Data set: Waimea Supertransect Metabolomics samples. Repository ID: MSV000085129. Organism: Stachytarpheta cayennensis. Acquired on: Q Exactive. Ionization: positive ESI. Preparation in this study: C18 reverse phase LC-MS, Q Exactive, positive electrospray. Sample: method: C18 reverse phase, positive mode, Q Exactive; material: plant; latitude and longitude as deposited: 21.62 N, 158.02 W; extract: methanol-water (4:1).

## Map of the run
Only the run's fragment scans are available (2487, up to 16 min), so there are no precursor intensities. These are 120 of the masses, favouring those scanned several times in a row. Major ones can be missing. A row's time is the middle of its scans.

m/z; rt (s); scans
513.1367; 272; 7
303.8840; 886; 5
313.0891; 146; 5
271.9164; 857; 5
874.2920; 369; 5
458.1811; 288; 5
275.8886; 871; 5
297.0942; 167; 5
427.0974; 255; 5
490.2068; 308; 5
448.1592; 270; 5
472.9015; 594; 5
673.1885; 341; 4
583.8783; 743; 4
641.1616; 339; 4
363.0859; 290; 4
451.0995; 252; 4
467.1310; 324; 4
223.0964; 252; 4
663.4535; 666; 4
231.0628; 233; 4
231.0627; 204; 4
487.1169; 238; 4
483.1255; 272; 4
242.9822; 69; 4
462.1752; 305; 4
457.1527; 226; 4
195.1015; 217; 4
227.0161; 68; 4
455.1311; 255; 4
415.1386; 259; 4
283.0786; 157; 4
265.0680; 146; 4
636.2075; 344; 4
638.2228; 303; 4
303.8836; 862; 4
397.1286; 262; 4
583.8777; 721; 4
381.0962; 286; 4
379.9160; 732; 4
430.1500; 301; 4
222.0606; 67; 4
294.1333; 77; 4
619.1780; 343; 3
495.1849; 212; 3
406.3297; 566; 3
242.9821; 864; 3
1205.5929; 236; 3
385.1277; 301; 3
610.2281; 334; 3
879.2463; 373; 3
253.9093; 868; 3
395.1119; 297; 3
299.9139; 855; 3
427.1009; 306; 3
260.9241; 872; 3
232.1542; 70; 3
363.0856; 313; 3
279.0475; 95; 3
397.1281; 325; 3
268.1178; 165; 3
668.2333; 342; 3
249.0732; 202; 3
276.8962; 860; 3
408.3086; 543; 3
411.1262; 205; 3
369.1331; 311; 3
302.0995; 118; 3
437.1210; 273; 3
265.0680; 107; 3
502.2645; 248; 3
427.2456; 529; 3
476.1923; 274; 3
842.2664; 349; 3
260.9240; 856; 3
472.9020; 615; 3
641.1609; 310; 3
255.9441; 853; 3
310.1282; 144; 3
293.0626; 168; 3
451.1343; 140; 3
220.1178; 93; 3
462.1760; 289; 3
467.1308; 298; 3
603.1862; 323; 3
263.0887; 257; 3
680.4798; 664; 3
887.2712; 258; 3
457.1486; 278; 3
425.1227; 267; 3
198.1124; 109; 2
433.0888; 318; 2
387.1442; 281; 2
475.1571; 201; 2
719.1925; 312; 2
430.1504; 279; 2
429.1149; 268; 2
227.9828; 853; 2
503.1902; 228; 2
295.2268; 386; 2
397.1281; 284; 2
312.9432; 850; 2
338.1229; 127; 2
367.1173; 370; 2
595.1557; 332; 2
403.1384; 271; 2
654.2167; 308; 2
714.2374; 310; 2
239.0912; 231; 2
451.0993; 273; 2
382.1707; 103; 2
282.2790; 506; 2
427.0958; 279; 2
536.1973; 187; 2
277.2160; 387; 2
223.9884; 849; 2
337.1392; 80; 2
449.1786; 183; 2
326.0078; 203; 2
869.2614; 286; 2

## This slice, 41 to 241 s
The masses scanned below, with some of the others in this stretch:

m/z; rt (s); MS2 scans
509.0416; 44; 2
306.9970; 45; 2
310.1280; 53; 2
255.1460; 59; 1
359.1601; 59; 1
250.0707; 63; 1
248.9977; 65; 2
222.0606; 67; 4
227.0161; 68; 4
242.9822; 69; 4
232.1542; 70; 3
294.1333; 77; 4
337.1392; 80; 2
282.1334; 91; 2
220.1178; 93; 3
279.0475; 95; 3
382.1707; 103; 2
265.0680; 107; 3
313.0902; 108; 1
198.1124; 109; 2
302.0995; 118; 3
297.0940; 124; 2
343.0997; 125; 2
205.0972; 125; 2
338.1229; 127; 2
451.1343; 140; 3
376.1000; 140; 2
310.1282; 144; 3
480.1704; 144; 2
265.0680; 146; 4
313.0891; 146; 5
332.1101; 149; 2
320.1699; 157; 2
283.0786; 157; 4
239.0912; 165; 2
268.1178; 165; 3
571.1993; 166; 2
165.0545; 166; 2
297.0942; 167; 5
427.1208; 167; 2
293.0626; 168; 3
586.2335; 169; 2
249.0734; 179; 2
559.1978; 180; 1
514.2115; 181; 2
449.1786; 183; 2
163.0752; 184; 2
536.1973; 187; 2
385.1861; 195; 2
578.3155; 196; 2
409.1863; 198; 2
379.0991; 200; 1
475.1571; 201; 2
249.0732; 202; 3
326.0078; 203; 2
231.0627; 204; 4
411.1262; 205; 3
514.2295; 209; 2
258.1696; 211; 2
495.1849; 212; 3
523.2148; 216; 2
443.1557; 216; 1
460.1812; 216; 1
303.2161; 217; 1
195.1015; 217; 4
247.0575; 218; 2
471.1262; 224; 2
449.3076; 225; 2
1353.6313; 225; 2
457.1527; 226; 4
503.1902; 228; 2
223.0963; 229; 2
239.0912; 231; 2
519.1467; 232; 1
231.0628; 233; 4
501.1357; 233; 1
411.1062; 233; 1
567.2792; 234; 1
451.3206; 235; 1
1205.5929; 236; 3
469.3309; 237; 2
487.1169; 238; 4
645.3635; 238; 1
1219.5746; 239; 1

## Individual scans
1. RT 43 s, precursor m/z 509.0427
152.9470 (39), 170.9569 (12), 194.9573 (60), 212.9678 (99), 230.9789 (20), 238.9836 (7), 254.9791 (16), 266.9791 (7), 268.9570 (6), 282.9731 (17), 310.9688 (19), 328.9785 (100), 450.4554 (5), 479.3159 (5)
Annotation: Likely inorganic or metal-containing ion. (p = 0.80)

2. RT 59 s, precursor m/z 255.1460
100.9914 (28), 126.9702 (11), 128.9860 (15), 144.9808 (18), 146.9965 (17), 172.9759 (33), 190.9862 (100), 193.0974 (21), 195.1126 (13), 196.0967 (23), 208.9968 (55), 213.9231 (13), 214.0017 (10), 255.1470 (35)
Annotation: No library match. No formula scored well.

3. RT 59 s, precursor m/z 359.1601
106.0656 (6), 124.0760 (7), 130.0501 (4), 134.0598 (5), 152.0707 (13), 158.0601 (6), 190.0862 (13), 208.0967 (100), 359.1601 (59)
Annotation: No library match. No formula scored well. Fragments with one fitting formula: 158.0601 C10H8NO+, 152.0707 C8H10NO2+, 124.0760 C7H10NO+, 106.0656 C7H8N+.

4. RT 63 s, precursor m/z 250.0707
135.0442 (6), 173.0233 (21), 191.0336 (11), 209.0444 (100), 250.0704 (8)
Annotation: Ion formula probably C12H12NO5+. (p = 0.57).
Peak formulas, by exact mass: 135.0442: C8H7O2+ loss of C4H5NO3 | 191.0336: C10H7O4+ loss of C2H5NO | 209.0444: C10H9O5+ loss of C2H3N | 250.0704: C12H12NO5+ precursor

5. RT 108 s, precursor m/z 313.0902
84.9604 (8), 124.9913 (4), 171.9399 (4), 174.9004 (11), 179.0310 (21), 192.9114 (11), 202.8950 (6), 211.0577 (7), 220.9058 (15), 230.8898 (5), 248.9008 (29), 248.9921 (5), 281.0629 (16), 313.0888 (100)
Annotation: Ion C12H18NaO8+, likely [M+Na]+ of C12H18O8; structure open.

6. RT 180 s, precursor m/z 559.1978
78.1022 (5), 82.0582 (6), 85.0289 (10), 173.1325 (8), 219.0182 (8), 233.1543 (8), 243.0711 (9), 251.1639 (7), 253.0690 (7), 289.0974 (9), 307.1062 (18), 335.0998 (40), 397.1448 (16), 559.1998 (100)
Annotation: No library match. Candidate ion formulas, none certain: C23H36N4O8PS+, score 0.08. Fragments with one fitting formula: 173.1325 C13H17+, 85.0289 C4H5O2+.

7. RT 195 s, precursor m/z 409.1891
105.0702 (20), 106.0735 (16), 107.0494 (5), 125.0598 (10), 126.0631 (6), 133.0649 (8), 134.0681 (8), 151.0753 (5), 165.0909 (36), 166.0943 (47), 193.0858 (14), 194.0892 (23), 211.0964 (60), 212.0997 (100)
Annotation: Ion formula probably C17H30NO10+. What was isolated is the M+1 isotope of that ion.

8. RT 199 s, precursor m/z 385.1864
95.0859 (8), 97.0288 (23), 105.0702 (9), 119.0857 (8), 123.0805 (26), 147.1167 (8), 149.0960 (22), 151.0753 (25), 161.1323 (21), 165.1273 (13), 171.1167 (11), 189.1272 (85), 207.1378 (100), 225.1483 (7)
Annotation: Ion C19H29O8+, likely [M+H]+ of C19H28O8; structure open. (p = 0.75).
Peak formulas, by exact mass: 95.0859: C7H11+ | 97.0288: C5H5O2+ | 105.0702: C8H9+ | 119.0857: C9H11+ | 123.0805: C8H11O+ | 147.1167: C11H15+ | 149.0960: C10H13O+ | 151.0753: C9H11O2+ | 161.1323: C12H17+ | 165.1273: C11H17O+ | 171.1167: C13H15+ | 189.1272: C13H17O+ loss of C6H12O7 | 207.1378: C13H19O2+ loss of C6H10O6 | 225.1483: C13H21O3+ loss of C6H8O5

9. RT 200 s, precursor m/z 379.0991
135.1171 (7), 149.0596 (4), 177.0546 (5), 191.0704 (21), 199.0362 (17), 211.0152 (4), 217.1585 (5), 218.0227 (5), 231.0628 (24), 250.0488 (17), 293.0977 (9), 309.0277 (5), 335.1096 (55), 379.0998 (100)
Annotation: Ion formula probably C16H20NaO9+. This ion alone may not settle the call. (p = 0.60).
Peak formulas, by exact mass: 135.1171: C10H15+ | 149.0596: C9H9O2+ | 177.0546: C10H9O3+ | 191.0704: C11H11O3+ loss of C5H9NaO6 | 199.0362: C10H8NaO3+ loss of C6H12O6 | 231.0628: C11H12NaO4+ loss of C5H8O5 | 250.0488: C12H10O6+• | 379.0998: C16H20NaO9+ precursor

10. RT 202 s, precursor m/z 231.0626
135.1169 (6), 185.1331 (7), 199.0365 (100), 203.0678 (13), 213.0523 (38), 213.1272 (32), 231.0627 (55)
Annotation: Ion formula probably C11H12NaO4+. (p = 0.67).
Peak formulas, by exact mass: 199.0365: C10H8NaO3+ loss of CH4O | 203.0678: C10H12NaO3+ loss of CO | 213.0523: C11H10NaO3+ loss of H2O | 231.0627: C11H12NaO4+ precursor

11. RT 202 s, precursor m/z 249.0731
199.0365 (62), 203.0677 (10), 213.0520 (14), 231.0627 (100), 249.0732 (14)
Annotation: [M+Na]+ of C11H14O5; best candidate, uncertain: Genipin, COC(=O)C1=COC(O)C2C(CO)=CCC12. (p = 0.58).
Peak formulas, by exact mass: 203.0677: C10H12NaO3+ loss of CH2O2 | 231.0627: C11H12NaO4+ loss of H2O | 249.0732: C11H14NaO5+ precursor
Chance of each structure for C11H14O5 [M+Na]+: Genipin, COC(=O)C1=COC(O)C2C(CO)=CCC12 0.58 | COC(=O)C1=C2CCC(C)=C2C(O)OC1O 0.07 | none of these 0.35

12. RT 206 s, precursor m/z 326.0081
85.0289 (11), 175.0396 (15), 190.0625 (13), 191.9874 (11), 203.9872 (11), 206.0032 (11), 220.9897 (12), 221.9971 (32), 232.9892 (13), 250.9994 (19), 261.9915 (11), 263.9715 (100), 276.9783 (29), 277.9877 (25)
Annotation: Likely metal adduct ion. (p = 0.72)

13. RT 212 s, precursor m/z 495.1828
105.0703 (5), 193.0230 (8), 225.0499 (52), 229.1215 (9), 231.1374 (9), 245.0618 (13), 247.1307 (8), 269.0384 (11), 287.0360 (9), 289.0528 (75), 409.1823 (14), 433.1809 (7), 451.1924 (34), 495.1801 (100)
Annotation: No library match. No formula scored well. Fragments with one fitting formula: 105.0703 C8H9+.

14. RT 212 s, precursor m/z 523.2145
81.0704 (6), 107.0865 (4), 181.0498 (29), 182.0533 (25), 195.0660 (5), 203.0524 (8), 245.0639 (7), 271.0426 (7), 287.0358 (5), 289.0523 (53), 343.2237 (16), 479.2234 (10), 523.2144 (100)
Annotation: Ion formula probably C24H36NaO11+. This scan alone may not settle the call.

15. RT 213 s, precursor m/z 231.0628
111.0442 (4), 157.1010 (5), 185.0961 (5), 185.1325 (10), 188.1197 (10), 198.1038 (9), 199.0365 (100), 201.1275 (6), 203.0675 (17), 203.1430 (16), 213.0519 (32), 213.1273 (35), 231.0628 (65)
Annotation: Ion C11H12NaO4+, likely [M+Na]+ of C11H12O4; structure open. This scan alone may not settle the call. (p = 0.79).
Peak formulas, by exact mass: 111.0442: C6H7O2+ loss of C5H5NaO2 | 199.0365: C10H8NaO3+ loss of CH4O | 203.0675: C10H12NaO3+ loss of CO | 213.0519: C11H10NaO3+ loss of H2O | 231.0628: C11H12NaO4+ precursor

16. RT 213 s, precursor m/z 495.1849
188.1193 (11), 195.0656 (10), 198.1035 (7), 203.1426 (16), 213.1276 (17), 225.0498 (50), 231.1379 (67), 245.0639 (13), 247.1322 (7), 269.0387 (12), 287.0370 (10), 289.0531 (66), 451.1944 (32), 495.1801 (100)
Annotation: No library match. No formula scored well.

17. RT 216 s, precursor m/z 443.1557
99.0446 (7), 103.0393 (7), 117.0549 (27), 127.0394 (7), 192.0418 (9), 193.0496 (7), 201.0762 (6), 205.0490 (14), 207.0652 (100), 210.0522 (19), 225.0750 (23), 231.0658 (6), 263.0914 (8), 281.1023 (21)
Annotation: Ion formula probably C20H27O11+. This ion alone may not settle the call. (p = 0.61).
Peak formulas, by exact mass: 99.0446: C5H7O2+ | 103.0393: C4H7O3+ | 117.0549: C5H9O3+ | 127.0394: C6H7O3+ | 193.0496: C10H9O4+ | 201.0762: C9H13O5+ | 207.0652: C11H11O4+ | 210.0522: C10H10O5+• | 231.0658: C13H11O4+ | 263.0914: C14H15O5+ loss of C6H12O6 | 281.1023: C14H17O6+ loss of C6H10O5

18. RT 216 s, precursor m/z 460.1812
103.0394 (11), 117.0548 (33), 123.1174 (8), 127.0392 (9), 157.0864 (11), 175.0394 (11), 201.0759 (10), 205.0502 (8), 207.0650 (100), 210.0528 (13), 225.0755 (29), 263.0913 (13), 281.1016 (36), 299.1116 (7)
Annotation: Ion C20H30NO11+, likely [M+NH4]+ of C20H26O11; structure open. (p = 0.75).
Peak formulas, by exact mass: 103.0394: C4H7O3+ | 117.0548: C5H9O3+ | 123.1174: C9H15+ | 127.0392: C6H7O3+ | 157.0864: C8H13O3+ | 175.0394: C10H7O3+ | 201.0759: C9H13O5+ | 205.0502: C11H9O4+ | 207.0650: C11H11O4+ | 210.0528: C10H10O5+• | 225.0755: C11H13O5+ | 263.0913: C14H15O5+ loss of C6H15NO6

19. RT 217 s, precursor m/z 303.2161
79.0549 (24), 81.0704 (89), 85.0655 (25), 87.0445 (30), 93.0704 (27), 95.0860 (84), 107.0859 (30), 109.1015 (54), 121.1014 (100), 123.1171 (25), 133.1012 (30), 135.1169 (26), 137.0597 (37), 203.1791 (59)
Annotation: Ion C16H31O5+, likely [M+H]+ of C16H30O5; structure open. (p = 0.85).
Peak formulas, by exact mass: 79.0549: C6H7+ | 81.0704: C6H9+ | 85.0655: C5H9O+ | 87.0445: C4H7O2+ | 93.0704: C7H9+ | 95.0860: C7H11+ | 107.0859: C8H11+ | 109.1015: C8H13+ loss of C8H18O5 | 121.1014: C9H13+ | 123.1171: C9H15+ loss of C7H16O5 | 133.1012: C10H13+ | 135.1169: C10H15+ | 137.0597: C8H9O2+ | 203.1791: C15H23+

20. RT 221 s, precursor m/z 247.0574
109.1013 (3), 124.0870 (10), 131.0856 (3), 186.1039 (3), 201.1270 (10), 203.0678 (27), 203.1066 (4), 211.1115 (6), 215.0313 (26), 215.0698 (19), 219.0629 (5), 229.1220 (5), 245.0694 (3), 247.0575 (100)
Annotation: Ion C11H12NaO5+, likely [M+Na]+ of C11H12O5; structure open.

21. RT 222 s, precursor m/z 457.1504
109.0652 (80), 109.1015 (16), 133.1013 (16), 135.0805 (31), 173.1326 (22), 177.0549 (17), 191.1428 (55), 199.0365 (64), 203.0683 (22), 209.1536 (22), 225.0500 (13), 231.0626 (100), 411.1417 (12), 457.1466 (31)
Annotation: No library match. No formula scored well. Fragments with one fitting formula: 173.1326 C13H17+, 135.0805 C9H11O+, 133.1013 C10H13+, 109.1015 C8H13+, 109.0652 C7H9O+.

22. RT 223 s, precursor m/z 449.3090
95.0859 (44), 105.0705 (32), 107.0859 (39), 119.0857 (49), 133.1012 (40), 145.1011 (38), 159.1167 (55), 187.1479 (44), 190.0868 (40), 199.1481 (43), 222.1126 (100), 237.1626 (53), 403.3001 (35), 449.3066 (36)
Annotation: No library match. No formula scored well. Fragments with one fitting formula: 159.1167 C12H15+, 145.1011 C11H13+, 133.1012 C10H13+, 119.0857 C9H11+, 107.0859 C8H11+, 105.0705 C8H9+, 95.0859 C7H11+.

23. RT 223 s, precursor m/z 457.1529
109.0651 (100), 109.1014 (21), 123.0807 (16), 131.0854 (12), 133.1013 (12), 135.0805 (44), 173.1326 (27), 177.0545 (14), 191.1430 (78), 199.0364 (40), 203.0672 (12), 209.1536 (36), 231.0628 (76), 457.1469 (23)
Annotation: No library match. Candidate ion formulas, none certain: C15H30NaO14+, score 0.16. Fragments with one fitting formula: 173.1326 C13H17+, 135.0805 C9H11O+, 133.1013 C10H13+, 131.0854 C10H11+, 123.0807 C8H11O+, 109.1014 C8H13+, 109.0651 C7H9O+.

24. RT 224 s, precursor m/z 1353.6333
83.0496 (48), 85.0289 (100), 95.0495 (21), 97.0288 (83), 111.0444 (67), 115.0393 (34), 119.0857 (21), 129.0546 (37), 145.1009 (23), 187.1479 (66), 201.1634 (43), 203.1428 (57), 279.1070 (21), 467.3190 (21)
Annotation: Ion formula probably C63H101O31+. (p = 0.86).
Peak formulas, by exact mass: 83.0496: C5H7O+ | 85.0289: C4H5O2+ | 95.0495: C6H7O+ | 97.0288: C5H5O2+ | 111.0444: C6H7O2+ | 115.0393: C5H7O3+ | 119.0857: C9H11+ | 129.0546: C6H9O3+ | 145.1009: C11H13+ | 187.1479: C14H19+ | 201.1634: C15H21+ | 203.1428: C14H19O+

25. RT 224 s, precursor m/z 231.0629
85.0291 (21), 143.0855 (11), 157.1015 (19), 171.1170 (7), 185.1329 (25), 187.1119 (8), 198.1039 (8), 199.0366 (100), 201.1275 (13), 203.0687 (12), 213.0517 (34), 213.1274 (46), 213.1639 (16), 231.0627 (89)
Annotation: Ion formula probably C11H12NaO4+. This scan alone may not settle the call.

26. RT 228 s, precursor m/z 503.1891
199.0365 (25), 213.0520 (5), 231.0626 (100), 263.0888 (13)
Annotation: Ion formula probably C24H32NaO10+. (p = 0.80).
Peak formulas, by exact mass: 199.0365: C10H8NaO3+ | 213.0520: C11H10NaO3+ | 231.0626: C11H12NaO4+ | 263.0888: C12H16NaO5+

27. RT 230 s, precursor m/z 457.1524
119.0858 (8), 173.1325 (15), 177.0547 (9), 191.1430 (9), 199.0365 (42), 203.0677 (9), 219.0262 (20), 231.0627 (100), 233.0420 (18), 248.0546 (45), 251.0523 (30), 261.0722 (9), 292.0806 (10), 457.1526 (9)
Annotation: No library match. No formula scored well. Fragments with one fitting formula: 173.1325 C13H17+, 119.0858 C9H11+.

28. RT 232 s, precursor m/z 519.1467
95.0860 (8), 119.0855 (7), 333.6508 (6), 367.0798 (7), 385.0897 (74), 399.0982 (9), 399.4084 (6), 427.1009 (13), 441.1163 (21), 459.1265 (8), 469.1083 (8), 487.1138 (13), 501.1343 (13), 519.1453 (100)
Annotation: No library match. No formula scored well. Mass differences fit C2H4O2 to 459.1265. Fragments with one fitting formula: 119.0855 C9H11+, 95.0860 C7H11+.

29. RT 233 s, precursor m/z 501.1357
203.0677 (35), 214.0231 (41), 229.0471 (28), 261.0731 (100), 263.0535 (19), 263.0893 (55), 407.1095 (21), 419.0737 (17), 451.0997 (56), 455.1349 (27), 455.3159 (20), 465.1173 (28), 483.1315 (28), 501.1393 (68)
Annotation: Likely metal adduct ion. (p = 0.50)

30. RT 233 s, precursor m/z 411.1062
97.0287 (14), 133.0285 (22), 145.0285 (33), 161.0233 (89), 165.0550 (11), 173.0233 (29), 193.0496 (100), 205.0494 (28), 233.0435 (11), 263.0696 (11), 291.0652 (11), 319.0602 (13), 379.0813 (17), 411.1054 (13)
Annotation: Ion formula probably C22H19O8+. (p = 0.50).
Peak formulas, by exact mass: 97.0287: C5H5O2+ | 133.0285: C8H5O2+ | 145.0285: C9H5O2+ | 161.0233: C9H5O3+ | 165.0550: C9H9O3+ | 193.0496: C10H9O4+ | 205.0494: C11H9O4+ | 291.0652: C18H11O4+ loss of C4H8O4 | 319.0602: C19H11O5+ loss of C3H8O3 | 379.0813: C21H15O7+ loss of CH4O | 411.1054: C22H19O8+ precursor

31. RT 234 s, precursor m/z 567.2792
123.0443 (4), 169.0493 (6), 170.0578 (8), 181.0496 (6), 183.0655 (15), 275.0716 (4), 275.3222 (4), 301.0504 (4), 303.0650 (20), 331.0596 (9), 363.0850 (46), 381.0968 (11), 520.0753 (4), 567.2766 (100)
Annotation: Ion formula probably C27H44NaO11+. This ion alone may not settle the call.

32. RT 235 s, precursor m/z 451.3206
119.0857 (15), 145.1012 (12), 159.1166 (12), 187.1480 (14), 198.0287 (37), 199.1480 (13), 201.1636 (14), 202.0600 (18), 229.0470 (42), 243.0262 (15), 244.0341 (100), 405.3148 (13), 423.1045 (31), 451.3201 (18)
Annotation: Composition C30H43O3+; not identified further. This scan alone may not settle the call. Some main peaks are unassigned, so the spectrum may be mixed.

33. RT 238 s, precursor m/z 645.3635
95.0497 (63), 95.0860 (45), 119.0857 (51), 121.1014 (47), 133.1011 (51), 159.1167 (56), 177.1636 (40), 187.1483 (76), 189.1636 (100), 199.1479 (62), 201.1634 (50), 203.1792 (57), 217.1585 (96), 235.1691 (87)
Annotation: [M+H-H2O]+ of C36H54O11; a weak lead is CC1(C)CCC2(C(=O)O)CCC3(C)C(=CCC4C5(C)CC(O)C(OC6OC(C(=O)O)C(O)C(O)C6O)C(C)(C=O)C5CCC43C)C2C1 or something close to it. (p = 0.68).
Peak formulas, by exact mass: 95.0497: C6H7O+ | 95.0860: C7H11+ | 119.0857: C9H11+ | 121.1014: C9H13+ | 133.1011: C10H13+ | 159.1167: C12H15+ | 177.1636: C13H21+ | 187.1483: C14H19+ | 189.1636: C14H21+ | 199.1479: C15H19+ | 201.1634: C15H21+ | 203.1792: C15H23+ | 217.1585: C15H21O+ | 235.1691: C15H23O2+

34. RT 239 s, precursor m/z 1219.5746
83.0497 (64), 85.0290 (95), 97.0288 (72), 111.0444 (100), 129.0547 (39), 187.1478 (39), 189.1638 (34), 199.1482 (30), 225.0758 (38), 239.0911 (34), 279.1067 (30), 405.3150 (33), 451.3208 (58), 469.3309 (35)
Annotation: [M+H-H2O]+ of C58H92O28; a weak lead is CC1OC(OC2C(OC(=O)C34CCC(C)(C)CC3C3=CCC5C6(C)CC(O)C(OC7OC(CO)C(O)C(OC8OC(CO)C(O)C(O)C8O)C7O)C(C)(C(=O)O)C6CCC5(C)C3(C)CC4)OCC(O)C2O)C(O)C(O)C1OC1OCC(O)C(O)C1O or something close to it. (p = 0.51). Likely class: Prenol lipids.
Peak formulas, by exact mass: 83.0497: C5H7O+ | 85.0290: C4H5O2+ | 97.0288: C5H5O2+ | 111.0444: C6H7O2+ | 129.0547: C6H9O3+ | 187.1478: C14H19+ | 189.1638: C14H21+ | 199.1482: C15H19+ | 225.0758: C11H13O5+ | 239.0911: C12H15O5+ | 405.3150: C29H41O+ | 451.3208: C30H43O3+

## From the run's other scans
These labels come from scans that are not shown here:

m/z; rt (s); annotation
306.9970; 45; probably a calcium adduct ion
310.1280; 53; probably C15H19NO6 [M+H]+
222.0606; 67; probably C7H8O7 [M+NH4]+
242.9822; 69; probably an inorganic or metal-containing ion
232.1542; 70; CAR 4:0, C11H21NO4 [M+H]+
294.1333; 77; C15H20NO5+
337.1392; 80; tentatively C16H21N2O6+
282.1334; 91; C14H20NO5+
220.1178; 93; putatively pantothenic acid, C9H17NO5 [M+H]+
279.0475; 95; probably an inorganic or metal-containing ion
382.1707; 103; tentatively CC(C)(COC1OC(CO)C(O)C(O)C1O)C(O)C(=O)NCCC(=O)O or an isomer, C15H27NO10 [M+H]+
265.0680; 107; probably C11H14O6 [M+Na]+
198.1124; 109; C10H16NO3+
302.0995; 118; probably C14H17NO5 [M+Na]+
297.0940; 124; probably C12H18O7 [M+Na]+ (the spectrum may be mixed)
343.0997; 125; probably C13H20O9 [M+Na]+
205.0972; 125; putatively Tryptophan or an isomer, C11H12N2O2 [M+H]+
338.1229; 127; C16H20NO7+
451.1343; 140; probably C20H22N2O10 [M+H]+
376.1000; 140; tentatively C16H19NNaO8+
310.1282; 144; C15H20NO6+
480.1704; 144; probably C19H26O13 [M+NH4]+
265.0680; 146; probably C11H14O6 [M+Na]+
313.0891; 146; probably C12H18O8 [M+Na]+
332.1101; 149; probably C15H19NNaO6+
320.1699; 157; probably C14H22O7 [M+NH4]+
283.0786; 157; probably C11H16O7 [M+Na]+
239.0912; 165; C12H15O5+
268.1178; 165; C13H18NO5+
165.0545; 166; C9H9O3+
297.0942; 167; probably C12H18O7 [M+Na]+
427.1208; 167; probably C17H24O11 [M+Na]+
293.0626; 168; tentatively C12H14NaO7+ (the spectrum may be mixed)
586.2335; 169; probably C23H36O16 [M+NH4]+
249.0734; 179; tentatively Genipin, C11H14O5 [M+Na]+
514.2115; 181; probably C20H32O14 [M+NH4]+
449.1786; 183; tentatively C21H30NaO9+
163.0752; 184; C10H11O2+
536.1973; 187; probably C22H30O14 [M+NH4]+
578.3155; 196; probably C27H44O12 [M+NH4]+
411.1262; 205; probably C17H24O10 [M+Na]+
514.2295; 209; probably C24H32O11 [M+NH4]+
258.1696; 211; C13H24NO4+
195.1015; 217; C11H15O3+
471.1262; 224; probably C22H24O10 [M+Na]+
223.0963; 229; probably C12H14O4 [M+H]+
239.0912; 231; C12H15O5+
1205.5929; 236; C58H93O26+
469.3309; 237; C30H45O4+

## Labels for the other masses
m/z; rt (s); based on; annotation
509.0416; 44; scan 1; probably an inorganic or metal-containing ion
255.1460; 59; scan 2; unlabelled
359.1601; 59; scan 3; unlabelled
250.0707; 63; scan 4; tentatively C12H12NO5+
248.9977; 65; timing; probably [M+2Na-H]+ of the molecule that gives 222.0606 (C7H8O7)
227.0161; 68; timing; probably [M+Na]+ of the molecule that gives 222.0606 (C7H8O7)
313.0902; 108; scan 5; probably C12H18O8 [M+Na]+
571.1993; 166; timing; probably [2M+Na]+ of the molecule that gives 297.0942 (C12H18O7)
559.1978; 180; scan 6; unlabelled
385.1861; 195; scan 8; probably C19H28O8 [M+H]+
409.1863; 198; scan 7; perhaps an isotope peak of C17H30NO10+
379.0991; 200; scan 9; tentatively C16H20NaO9+
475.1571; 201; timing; probably [2M+Na]+ of the molecule that gives 249.0732 (tentatively Genipin)
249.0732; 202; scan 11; tentatively Genipin, C11H14O5 [M+Na]+
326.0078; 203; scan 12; probably a metal adduct ion
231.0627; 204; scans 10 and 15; probably C11H12O4 [M+Na]+
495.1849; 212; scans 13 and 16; unlabelled
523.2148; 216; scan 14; tentatively C24H36NaO11+
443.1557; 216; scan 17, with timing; probably [M+H]+ of the molecule that gives 460.1812 (C20H26O11)
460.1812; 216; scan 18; probably C20H26O11 [M+NH4]+
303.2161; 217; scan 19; probably C16H30O5 [M+H]+
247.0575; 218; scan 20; probably C11H12O5 [M+Na]+
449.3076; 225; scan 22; unlabelled
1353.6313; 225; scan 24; tentatively C63H101O31+
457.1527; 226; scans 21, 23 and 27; unlabelled
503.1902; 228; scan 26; tentatively C24H32NaO10+
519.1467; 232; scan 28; unlabelled
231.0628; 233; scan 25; tentatively C11H12NaO4+
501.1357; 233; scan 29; probably a metal adduct ion
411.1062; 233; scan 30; tentatively C22H19O8+
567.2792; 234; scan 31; tentatively C27H44NaO11+
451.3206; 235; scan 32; probably C30H43O3+ (the spectrum may be mixed)
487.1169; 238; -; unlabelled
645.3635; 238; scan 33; tentatively CC1(C)CCC2(C(=O)O)CCC3(C)C(=CCC4C5(C)CC(O)C(OC6OC(C(=O)O)C(O)C(O)C6O)C(C)(C=O)C5CCC43C)C2C1 or an isomer, C36H54O11 [M+H-H2O]+
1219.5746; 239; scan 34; tentatively CC1OC(OC2C(OC(=O)C34CCC(C)(C)CC3C3=CCC5C6(C)CC(O)C(OC7OC(CO)C(O)C(OC8OC(CO)C(O)C(O)C8O)C7O)C(C)(C(=O)O)C6CCC5(C)C3(C)CC4)OCC(O)C2O)C(O)C(O)C1OC1OCC(O)C(O)C1O or an isomer, C58H92O28 [M+H-H2O]+

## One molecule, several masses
- At 67 s, 3 masses probably come from one molecule, C7H8O7: 222.0606 [M+NH4]+, 227.0161 [M+Na]+ and 248.9977 [M+2Na-H]+.
- At 167 s, 2 masses probably come from one molecule, C12H18O7: 297.0942 [M+Na]+ and 571.1993 [2M+Na]+.
- At 202 s, 2 masses probably come from one molecule, tentatively Genipin (C11H14O5): 249.0732 [M+Na]+ and 475.1571 [2M+Na]+.
- At 216 s, 2 masses probably come from one molecule, C20H26O11: 460.1812 [M+NH4]+ and 443.1557 [M+H]+.